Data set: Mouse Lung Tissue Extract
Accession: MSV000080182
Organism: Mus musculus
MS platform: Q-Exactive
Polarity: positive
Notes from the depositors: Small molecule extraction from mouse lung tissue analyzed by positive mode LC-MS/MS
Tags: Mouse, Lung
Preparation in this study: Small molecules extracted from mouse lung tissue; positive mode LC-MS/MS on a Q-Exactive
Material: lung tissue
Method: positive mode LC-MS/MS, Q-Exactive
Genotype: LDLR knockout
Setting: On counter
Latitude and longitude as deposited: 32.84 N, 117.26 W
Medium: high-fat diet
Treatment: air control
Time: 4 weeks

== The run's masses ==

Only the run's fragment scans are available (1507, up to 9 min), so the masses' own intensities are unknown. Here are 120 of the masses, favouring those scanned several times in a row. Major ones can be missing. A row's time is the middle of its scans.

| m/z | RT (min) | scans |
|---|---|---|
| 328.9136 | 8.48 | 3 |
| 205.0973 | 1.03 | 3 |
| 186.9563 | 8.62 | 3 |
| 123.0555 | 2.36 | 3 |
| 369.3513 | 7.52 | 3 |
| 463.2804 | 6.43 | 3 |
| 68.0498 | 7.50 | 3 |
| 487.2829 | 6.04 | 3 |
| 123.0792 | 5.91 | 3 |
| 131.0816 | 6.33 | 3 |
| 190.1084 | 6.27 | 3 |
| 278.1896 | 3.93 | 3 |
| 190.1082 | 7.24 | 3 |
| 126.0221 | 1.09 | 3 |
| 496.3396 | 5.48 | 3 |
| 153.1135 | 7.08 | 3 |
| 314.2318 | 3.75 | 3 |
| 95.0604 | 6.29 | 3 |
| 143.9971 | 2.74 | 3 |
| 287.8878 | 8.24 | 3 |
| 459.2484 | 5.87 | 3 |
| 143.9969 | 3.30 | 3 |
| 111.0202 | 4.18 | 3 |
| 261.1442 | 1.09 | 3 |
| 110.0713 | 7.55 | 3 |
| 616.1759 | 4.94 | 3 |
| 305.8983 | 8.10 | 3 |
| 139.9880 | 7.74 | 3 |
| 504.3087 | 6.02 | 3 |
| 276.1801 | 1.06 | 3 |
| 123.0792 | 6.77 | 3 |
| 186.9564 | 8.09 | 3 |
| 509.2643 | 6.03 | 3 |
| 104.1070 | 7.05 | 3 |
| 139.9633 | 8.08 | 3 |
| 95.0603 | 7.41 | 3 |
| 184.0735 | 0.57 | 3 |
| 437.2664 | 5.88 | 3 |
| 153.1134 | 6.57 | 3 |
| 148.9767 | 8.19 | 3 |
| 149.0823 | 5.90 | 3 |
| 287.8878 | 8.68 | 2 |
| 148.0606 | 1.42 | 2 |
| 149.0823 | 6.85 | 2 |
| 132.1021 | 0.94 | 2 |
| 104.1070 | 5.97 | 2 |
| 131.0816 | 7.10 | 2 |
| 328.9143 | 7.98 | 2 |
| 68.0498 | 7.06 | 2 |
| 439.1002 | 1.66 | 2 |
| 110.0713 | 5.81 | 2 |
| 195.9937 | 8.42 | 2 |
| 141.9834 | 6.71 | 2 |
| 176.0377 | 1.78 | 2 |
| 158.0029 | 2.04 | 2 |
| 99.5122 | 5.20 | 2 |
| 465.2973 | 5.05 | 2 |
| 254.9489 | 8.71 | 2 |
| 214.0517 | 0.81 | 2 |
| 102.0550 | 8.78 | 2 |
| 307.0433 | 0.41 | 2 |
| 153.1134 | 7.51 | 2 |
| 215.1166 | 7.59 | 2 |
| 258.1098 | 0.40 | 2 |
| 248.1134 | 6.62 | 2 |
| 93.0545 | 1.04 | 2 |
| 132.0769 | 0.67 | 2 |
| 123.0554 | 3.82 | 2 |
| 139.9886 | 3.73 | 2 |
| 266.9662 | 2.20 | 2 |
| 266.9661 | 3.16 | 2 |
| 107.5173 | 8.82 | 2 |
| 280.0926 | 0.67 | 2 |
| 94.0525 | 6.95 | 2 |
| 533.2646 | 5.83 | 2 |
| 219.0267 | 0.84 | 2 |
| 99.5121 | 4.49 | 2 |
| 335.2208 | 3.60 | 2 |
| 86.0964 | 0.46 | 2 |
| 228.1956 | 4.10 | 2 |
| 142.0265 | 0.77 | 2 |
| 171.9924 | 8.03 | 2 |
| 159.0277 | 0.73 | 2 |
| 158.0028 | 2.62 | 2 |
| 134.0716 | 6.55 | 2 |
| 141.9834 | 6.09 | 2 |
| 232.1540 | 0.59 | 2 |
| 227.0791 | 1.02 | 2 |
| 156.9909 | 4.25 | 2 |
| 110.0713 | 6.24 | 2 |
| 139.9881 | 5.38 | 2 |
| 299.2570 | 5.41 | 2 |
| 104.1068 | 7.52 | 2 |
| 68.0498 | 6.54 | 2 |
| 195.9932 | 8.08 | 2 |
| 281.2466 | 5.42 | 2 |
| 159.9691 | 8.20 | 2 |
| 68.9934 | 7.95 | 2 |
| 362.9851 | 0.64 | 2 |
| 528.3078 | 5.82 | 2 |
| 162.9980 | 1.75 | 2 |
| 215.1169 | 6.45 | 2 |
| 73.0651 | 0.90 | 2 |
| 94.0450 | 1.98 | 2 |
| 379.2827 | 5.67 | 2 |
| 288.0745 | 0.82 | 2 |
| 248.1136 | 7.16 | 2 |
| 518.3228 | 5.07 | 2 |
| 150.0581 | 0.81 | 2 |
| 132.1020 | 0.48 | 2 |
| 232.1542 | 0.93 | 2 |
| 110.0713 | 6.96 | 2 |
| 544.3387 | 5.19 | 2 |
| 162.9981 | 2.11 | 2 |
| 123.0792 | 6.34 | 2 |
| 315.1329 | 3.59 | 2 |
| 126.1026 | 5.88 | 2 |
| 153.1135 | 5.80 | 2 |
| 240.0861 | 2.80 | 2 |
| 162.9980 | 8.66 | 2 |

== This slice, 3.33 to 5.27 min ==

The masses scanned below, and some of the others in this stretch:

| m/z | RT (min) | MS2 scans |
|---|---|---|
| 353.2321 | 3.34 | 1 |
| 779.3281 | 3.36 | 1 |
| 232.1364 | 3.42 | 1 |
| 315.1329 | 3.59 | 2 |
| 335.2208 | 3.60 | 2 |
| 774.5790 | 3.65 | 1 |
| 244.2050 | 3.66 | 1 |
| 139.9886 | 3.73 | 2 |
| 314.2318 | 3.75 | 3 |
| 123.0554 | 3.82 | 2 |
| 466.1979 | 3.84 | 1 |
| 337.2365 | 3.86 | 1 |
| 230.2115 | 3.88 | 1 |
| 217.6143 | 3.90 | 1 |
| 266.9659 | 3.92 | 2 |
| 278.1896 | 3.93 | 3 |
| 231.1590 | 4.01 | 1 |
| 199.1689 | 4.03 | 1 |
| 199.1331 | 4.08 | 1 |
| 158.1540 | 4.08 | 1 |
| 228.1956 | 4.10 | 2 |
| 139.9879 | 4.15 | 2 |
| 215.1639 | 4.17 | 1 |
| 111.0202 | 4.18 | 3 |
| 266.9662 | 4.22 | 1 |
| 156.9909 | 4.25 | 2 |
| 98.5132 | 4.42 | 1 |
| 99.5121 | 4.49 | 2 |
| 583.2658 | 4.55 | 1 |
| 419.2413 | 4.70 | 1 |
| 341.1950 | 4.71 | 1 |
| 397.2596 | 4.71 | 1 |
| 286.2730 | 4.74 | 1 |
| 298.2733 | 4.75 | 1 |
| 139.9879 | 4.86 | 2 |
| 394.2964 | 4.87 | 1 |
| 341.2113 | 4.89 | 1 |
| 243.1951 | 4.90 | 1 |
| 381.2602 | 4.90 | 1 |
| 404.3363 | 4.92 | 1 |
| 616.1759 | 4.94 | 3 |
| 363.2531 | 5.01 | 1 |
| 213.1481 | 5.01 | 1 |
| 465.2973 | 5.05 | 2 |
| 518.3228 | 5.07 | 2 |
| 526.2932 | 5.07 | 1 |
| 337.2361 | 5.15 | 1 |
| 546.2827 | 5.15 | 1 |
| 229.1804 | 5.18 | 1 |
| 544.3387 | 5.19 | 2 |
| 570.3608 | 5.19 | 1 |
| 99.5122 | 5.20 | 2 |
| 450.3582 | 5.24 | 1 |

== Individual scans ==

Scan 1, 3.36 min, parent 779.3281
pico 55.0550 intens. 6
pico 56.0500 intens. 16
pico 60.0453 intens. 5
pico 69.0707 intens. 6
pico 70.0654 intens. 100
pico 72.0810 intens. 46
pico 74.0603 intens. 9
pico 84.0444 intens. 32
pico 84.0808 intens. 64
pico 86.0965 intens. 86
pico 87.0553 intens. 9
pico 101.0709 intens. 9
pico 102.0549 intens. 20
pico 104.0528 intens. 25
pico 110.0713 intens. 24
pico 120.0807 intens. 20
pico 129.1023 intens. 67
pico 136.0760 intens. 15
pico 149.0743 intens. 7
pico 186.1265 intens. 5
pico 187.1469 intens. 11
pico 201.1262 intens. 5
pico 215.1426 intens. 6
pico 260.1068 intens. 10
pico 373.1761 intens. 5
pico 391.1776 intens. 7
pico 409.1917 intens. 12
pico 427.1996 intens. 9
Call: Fragments with one fitting formula: 136.0760 C8H10NO+, 120.0807 C8H10N+, 102.0549 C4H8NO2+, 101.0709 C4H9N2O+, 87.0553 C3H7N2O+, 86.0965 C5H12N+, 84.0808 C5H10N+, 84.0444 C4H6NO+, 74.0603 C3H8NO+, 72.0810 C4H10N+, 70.0654 C4H8N+, 69.0707 C5H9+, 56.0500 C3H6N+, 55.0550 C4H7+.

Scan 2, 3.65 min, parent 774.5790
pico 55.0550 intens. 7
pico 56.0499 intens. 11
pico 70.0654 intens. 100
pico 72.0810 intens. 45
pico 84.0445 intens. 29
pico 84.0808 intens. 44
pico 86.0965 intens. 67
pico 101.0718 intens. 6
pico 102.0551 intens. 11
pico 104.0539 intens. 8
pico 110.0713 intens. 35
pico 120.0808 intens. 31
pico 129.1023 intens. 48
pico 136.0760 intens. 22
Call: Fragments with one fitting formula: 120.0808 C8H10N+, 102.0551 C4H8NO2+, 101.0718 C4H9N2O+, 86.0965 C5H12N+, 84.0808 C5H10N+, 84.0445 C4H6NO+, 72.0810 C4H10N+, 70.0654 C4H8N+, 56.0499 C3H6N+, 55.0550 C4H7+.

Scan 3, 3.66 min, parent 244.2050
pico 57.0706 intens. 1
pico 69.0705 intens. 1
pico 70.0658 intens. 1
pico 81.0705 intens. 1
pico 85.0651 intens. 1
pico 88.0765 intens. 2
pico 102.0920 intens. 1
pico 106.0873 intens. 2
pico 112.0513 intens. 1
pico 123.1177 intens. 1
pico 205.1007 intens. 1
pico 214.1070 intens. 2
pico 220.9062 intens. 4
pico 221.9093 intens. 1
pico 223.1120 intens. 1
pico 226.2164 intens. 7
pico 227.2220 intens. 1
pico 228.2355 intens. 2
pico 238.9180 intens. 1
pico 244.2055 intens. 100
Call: Fragments with one fitting formula: 123.1177 C9H15+, 106.0873 C4H12NO2+, 81.0705 C6H9+, 70.0658 C4H8N+, 69.0705 C5H9+, 57.0706 C4H9+.

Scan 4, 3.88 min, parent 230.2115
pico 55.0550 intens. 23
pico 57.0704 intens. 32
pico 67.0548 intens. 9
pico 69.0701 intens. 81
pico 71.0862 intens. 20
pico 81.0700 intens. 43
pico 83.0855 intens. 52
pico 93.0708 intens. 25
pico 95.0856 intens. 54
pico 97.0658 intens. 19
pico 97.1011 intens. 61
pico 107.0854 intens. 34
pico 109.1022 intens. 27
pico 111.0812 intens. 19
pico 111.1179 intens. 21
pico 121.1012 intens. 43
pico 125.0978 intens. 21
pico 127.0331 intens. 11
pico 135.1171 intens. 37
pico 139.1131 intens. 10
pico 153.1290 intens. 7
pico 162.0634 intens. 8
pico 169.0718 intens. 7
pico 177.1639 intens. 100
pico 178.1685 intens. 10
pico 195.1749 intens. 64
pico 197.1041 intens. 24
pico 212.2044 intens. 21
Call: The ion is C13H28NO2+.
Peak assignments: 55.0550 C4H7+; 57.0704 C4H9+; 67.0548 C5H7+; 69.0701 C5H9+; 71.0862 C5H11+; 81.0700 C6H9+; 83.0855 C6H11+; 93.0708 C7H9+; 95.0856 C7H11+; 97.0658 C6H9O+; 97.1011 C7H13+; 107.0854 C8H11+; 109.1022 C8H13+; 111.0812 C7H11O+; 111.1179 C8H15+; 121.1012 C9H13+; 135.1171 C10H15+; 177.1639 C13H21+; 195.1749 C13H23O+

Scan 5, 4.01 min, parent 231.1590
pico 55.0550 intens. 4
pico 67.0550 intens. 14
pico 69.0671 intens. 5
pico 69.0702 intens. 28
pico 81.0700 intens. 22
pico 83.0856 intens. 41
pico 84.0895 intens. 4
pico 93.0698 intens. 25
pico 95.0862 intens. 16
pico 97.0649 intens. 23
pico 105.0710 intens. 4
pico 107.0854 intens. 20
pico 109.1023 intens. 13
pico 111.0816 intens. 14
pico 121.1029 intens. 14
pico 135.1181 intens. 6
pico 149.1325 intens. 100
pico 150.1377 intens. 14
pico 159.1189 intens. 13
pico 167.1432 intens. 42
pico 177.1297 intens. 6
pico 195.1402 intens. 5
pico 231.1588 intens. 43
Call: C12H23O4+; most likely C12H22O4 as [M+H]+. No structure assigned.
Candidates for C12H22O4 [M+H]+, with the chance of each: Dodecanedioic acid, O=C(O)CCCCCCCCCCC(=O)O (39%); other (61%)
Peak assignments: 55.0550 C4H7+; 67.0550 C5H7+; 69.0702 C5H9+; 81.0700 C6H9+; 83.0856 C6H11+; 93.0698 C7H9+; 95.0862 C7H11+; 97.0649 C6H9O+; 105.0710 C8H9+; 107.0854 C8H11+; 109.1023 C8H13+; 149.1325 C11H17+; 167.1432 C11H19O+; 231.1588 precursor

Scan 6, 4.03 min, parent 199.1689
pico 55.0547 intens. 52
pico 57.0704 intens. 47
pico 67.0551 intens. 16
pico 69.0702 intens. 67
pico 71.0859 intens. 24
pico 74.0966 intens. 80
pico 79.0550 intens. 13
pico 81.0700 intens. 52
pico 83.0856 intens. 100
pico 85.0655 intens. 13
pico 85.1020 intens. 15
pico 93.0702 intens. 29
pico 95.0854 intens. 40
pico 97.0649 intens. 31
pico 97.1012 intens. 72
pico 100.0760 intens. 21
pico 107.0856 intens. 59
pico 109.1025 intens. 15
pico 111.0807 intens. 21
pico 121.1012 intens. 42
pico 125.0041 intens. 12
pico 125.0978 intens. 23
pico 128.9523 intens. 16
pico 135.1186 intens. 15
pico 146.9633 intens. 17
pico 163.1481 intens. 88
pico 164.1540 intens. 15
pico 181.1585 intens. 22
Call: The ion is C12H23O2+.
Peak assignments: 55.0547 C4H7+; 57.0704 C4H9+; 67.0551 C5H7+; 69.0702 C5H9+; 71.0859 C5H11+; 79.0550 C6H7+; 81.0700 C6H9+; 83.0856 C6H11+; 85.0655 C5H9O+; 85.1020 C6H13+; 93.0702 C7H9+; 95.0854 C7H11+; 97.0649 C6H9O+; 97.1012 C7H13+; 107.0856 C8H11+; 111.0807 C7H11O+; 121.1012 C9H13+; 163.1481 C12H19+; 181.1585 C12H21O+

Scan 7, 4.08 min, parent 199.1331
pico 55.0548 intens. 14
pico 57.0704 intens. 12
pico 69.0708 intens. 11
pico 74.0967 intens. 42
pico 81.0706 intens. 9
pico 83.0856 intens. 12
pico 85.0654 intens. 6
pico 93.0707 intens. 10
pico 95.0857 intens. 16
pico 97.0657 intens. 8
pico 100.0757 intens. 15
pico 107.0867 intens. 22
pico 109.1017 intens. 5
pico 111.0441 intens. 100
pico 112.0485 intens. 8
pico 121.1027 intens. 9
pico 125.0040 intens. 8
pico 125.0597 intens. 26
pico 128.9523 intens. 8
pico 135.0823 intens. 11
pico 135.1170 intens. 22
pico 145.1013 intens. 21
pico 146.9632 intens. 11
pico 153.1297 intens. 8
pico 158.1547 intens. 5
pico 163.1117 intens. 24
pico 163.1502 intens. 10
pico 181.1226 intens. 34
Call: C11H19O3+; most likely C11H18O3 as [M+H]+. No structure assigned.
Peak assignments: 55.0548 C4H7+; 57.0704 C4H9+; 69.0708 C5H9+; 81.0706 C6H9+; 83.0856 C6H11+; 85.0654 C5H9O+; 93.0707 C7H9+; 95.0857 C7H11+; 97.0657 C6H9O+; 109.1017 C8H13+; 111.0441 C6H7O2+; 125.0597 C7H9O2+; 135.1170 C10H15+; 145.1013 C11H13+; 163.1117 C11H15O+; 181.1226 C11H17O2+

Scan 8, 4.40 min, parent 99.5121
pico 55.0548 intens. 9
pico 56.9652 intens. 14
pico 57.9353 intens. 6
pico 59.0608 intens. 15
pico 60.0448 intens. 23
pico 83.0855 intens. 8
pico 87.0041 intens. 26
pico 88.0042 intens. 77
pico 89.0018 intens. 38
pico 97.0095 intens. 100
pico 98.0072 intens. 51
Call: No annotation.

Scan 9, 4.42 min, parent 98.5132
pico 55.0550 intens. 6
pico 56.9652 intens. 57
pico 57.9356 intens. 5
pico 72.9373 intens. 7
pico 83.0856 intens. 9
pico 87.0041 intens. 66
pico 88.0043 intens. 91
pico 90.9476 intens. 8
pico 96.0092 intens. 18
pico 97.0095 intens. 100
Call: No confident match or formula.

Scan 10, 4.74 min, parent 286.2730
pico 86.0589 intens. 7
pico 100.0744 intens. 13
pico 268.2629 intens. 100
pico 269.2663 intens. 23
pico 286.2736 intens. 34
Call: C17H36NO2+; most likely C17H35NO2 as [M+H]+. No structure assigned.
Peak assignments: 268.2629 C17H34NO+; 286.2736 precursor

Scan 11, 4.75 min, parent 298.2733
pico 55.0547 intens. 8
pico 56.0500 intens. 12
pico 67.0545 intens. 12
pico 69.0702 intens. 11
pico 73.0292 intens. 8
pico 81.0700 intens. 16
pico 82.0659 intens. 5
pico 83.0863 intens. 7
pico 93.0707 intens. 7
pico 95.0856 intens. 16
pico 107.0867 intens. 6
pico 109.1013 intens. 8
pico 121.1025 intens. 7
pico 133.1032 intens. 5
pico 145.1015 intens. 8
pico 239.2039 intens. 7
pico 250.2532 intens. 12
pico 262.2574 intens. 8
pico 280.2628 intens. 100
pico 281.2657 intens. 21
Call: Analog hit: SPB 17:1;O2 | [M+H]+ | delta +12.0000 | +C. So [M+H]+ of C18H35NO2. The link is tentative.
Peak assignments: 55.0547 C4H7+; 56.0500 C3H6N+; 67.0545 C5H7+; 69.0702 C5H9+; 81.0700 C6H9+; 82.0659 C5H8N+; 83.0863 C6H11+; 93.0707 C7H9+; 95.0856 C7H11+; 109.1013 C8H13+; 250.2532 C17H32N+; 280.2628 C18H34NO+

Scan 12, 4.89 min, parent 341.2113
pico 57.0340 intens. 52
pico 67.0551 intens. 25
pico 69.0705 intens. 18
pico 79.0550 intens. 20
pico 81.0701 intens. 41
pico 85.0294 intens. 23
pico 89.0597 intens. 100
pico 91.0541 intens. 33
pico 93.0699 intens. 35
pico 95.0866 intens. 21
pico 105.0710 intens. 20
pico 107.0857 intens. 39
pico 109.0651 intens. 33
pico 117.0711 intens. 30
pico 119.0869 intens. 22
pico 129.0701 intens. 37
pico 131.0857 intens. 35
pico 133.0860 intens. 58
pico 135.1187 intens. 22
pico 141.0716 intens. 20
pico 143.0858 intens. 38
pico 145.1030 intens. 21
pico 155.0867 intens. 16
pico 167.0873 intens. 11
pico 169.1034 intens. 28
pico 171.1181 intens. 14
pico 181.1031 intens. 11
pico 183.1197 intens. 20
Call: The ion is C22H29O3+.
Peak assignments: 57.0340 C3H5O+; 67.0551 C5H7+; 69.0705 C5H9+; 79.0550 C6H7+; 81.0701 C6H9+; 85.0294 C4H5O2+; 91.0541 C7H7+; 93.0699 C7H9+; 95.0866 C7H11+; 105.0710 C8H9+; 107.0857 C8H11+; 109.0651 C7H9O+; 129.0701 C10H9+; 131.0857 C10H11+; 143.0858 C11H11+; 155.0867 C12H11+

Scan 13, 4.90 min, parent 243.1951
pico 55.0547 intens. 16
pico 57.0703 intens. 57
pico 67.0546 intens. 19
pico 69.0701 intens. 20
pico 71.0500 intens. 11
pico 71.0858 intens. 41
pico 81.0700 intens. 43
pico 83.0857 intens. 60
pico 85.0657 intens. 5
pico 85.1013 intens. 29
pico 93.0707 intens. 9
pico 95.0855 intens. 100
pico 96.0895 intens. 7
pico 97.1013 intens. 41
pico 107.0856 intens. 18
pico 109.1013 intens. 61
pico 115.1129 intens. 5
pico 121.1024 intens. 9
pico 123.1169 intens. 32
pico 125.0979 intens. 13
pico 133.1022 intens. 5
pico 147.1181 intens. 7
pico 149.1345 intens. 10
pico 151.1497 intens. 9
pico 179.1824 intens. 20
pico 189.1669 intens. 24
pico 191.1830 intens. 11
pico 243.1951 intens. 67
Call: Level 3: related to the [M+H-H2O]+ ion of 9,10-Dihydroxystearic acid, CCCCCCCCC(O)C(O)CCCCCCCC(=O)O, with -C4H8 (-56.0626 Da). That gives C14H27O3+. The scaffold is a hypothesis.
Peak assignments: 55.0547 C4H7+; 57.0703 C4H9+; 67.0546 C5H7+; 69.0701 C5H9+; 71.0858 C5H11+; 81.0700 C6H9+; 83.0857 C6H11+; 85.0657 C5H9O+; 85.1013 C6H13+; 95.0855 C7H11+; 97.1013 C7H13+; 109.1013 C8H13+; 123.1169 C9H15+; 133.1022 C10H13+; 243.1951 precursor

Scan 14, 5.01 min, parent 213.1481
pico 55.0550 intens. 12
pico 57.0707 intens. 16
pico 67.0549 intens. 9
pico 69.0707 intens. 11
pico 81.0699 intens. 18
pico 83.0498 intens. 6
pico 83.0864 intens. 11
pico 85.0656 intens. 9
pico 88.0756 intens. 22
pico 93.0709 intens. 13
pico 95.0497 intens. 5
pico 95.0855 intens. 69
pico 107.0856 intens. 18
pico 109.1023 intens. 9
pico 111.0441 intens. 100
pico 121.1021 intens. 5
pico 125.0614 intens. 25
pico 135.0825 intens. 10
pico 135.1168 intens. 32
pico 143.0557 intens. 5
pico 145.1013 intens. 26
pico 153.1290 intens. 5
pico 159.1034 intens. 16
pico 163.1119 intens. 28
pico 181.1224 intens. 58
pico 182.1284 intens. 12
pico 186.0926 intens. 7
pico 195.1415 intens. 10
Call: C12H21O3+; most likely C12H20O3 as [M+H]+. No structure assigned.
Peak assignments: 55.0550 C4H7+; 57.0707 C4H9+; 67.0549 C5H7+; 69.0707 C5H9+; 81.0699 C6H9+; 83.0498 C5H7O+; 83.0864 C6H11+; 85.0656 C5H9O+; 93.0709 C7H9+; 95.0497 C6H7O+; 95.0855 C7H11+; 107.0856 C8H11+; 111.0441 C6H7O2+; 121.1021 C9H13+; 135.1168 C10H15+; 145.1013 C11H13+; 163.1119 C11H15O+; 181.1224 C11H17O2+

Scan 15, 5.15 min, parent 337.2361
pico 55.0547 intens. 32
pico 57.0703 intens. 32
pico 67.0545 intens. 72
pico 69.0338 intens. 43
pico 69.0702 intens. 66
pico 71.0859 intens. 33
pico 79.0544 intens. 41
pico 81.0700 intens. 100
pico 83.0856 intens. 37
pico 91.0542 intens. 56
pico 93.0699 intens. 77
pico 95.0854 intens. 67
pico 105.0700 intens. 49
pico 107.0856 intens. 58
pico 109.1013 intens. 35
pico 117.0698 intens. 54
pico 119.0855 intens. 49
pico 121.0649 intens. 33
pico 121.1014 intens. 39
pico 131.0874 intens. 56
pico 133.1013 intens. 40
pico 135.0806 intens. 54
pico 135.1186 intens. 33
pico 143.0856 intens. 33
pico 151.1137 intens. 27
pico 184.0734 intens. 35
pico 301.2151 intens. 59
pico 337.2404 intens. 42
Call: Formula C20H32O4, ion [M+H]+. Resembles 14-hydroxy-14-(hydroxymethyl)-5,9-dimethyltetracyclo[11.2.1.0,.0,]hexadecane-5-carboxylic acid (CC1(C(=O)O)CCCC2(C)C3CCC4CC3(CCC12)CC4(O)CO) but not peak for peak; possibly an isomer.
Peak assignments: 55.0547 C4H7+; 57.0703 C4H9+; 67.0545 C5H7+; 69.0338 C4H5O+; 69.0702 C5H9+; 79.0544 C6H7+; 81.0700 C6H9+; 83.0856 C6H11+; 91.0542 C7H7+; 93.0699 C7H9+; 95.0854 C7H11+; 105.0700 C8H9+; 107.0856 C8H11+; 109.1013 C8H13+; 117.0698 C9H9+; 119.0855 C9H11+; 121.0649 C8H9O+; 121.1014 C9H13+; 133.1013 C10H13+; 135.0806 C9H11O+; 143.0856 C11H11+; 337.2404 precursor

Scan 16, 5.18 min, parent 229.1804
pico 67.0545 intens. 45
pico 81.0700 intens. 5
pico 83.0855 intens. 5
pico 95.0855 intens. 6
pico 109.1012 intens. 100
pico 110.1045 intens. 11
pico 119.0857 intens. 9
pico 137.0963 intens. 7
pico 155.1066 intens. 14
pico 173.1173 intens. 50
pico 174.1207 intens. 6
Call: C13H25O3+; most likely C13H24O3 as [M+H]+. No structure assigned.
Candidates for C13H24O3 [M+H]+, with the chance of each: butyl 8-oxononanoate, CCCCOC(=O)CCCCCCC(C)=O (11%); 5-(butoxymethyl)-3-butyloxolan-2-one, CCCCOCC1CC(CCCC)C(=O)O1 (3%); other (86%)
Peak assignments: 67.0545 C5H7+; 81.0700 C6H9+; 83.0855 C6H11+; 95.0855 C7H11+; 109.1012 C8H13+; 119.0857 C9H11+; 155.1066 C9H15O2+; 173.1173 C9H17O3+

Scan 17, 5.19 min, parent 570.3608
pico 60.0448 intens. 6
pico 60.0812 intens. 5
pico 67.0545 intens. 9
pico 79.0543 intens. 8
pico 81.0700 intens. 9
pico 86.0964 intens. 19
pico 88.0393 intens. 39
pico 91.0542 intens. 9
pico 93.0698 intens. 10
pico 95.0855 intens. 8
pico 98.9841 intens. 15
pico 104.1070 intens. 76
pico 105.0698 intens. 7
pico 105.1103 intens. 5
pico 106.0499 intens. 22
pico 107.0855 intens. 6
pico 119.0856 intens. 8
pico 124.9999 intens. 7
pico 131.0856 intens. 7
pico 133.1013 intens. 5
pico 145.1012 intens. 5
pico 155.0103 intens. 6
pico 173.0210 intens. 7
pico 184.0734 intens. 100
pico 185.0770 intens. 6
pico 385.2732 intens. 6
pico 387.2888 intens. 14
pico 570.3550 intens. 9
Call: Fragments with one fitting formula: 133.1013 C10H13+, 131.0856 C10H11+, 119.0856 C9H11+, 107.0855 C8H11+, 106.0499 C3H8NO3+, 105.0698 C8H9+, 104.1070 C5H14NO+, 95.0855 C7H11+, 93.0698 C7H9+, 91.0542 C7H7+, 88.0393 C3H6NO2+, 86.0964 C5H12N+, 81.0700 C6H9+, 79.0543 C6H7+, 67.0545 C5H7+, 60.0448 C2H6NO+.

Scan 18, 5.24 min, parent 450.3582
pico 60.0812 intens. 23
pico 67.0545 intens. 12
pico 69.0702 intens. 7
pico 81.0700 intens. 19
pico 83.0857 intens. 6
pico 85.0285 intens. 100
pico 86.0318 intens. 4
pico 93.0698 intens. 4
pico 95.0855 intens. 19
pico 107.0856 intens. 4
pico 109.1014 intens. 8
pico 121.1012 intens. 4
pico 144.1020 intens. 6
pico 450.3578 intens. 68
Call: [M+H]+ of CAR 20:3, C27H47NO4 (rule-based lipid annotation). Double-bond position and branching are not determined.
Peak assignments: 60.0812 C3H10N+; 67.0545 C5H7+; 69.0702 C5H9+; 81.0700 C6H9+; 83.0857 C6H11+; 85.0285 C4H5O2+; 93.0698 C7H9+; 95.0855 C7H11+; 107.0856 C8H11+; 109.1014 C8H13+; 121.1012 C9H13+; 144.1020 C7H14NO2+; 450.3578 precursor

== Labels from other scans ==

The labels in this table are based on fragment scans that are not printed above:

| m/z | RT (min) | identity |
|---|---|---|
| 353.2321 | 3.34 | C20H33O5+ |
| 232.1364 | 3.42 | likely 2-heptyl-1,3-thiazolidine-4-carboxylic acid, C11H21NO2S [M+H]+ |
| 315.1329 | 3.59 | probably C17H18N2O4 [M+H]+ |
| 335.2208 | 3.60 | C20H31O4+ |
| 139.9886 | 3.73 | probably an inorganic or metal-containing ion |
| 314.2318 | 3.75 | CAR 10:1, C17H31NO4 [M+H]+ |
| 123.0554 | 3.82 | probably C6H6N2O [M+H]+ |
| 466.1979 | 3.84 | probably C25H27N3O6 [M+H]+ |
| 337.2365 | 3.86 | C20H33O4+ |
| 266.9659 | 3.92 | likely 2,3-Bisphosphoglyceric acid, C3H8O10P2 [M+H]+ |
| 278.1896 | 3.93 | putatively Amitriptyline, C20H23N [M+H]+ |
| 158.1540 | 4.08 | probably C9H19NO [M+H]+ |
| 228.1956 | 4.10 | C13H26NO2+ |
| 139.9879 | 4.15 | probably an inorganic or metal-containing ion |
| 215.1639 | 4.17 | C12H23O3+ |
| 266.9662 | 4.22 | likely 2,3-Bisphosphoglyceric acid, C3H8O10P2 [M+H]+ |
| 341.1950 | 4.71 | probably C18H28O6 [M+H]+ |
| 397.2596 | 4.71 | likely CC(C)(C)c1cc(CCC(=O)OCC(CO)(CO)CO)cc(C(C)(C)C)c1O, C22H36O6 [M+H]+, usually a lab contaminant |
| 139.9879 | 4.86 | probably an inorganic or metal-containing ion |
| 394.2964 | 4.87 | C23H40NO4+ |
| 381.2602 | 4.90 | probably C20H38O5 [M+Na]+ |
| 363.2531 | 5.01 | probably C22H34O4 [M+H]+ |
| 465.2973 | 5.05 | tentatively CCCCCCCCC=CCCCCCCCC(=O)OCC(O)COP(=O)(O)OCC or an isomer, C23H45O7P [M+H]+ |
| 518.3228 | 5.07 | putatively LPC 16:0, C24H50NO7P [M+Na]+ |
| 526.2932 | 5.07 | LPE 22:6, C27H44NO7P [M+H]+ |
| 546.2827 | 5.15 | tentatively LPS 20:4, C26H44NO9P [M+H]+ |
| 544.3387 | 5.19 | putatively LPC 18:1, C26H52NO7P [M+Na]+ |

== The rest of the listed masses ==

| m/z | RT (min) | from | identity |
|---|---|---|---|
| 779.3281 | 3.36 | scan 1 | unknown |
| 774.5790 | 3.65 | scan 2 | unknown |
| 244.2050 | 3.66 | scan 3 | unknown |
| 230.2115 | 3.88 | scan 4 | C13H28NO2+ |
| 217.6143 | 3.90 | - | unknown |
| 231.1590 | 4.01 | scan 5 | probably C12H22O4 [M+H]+ |
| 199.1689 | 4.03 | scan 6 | C12H23O2+ |
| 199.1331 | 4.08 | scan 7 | probably C11H18O3 [M+H]+ |
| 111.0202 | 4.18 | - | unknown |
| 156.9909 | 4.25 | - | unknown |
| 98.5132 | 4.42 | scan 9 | unknown |
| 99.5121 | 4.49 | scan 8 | unknown |
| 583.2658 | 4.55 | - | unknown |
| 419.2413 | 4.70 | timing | probably [M+Na]+ of the molecule that gives 397.2596 (C22H36O6), usually a lab contaminant |
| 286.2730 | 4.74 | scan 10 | probably C17H35NO2 [M+H]+ |
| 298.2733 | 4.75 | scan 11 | probably C18H35NO2 [M+H]+ |
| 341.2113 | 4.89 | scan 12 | C22H29O3+ |
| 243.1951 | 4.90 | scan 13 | C14H27O3+ |
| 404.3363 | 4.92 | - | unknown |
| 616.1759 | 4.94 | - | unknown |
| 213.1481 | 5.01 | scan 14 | probably C12H20O3 [M+H]+ |
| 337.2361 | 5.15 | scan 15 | tentatively 14-hydroxy-14-(hydroxymethyl)-5,9-dimethyltetracyclo[11.2.1.0,.0,]hexadecane-5-carboxylic acid or an isomer, C20H32O4 [M+H]+ |
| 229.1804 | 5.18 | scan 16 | probably C13H24O3 [M+H]+ |
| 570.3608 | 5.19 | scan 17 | unknown |
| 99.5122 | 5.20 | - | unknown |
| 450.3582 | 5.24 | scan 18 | CAR 20:3, C27H47NO4 [M+H]+ |

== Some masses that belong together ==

- At 4.71 min, 2 masses probably come from one molecule, likely CC(C)(C)c1cc(CCC(=O)OCC(CO)(CO)CO)cc(C(C)(C)C)c1O (C22H36O6), usually a lab contaminant: 397.2596 [M+H]+ and 419.2413 [M+Na]+.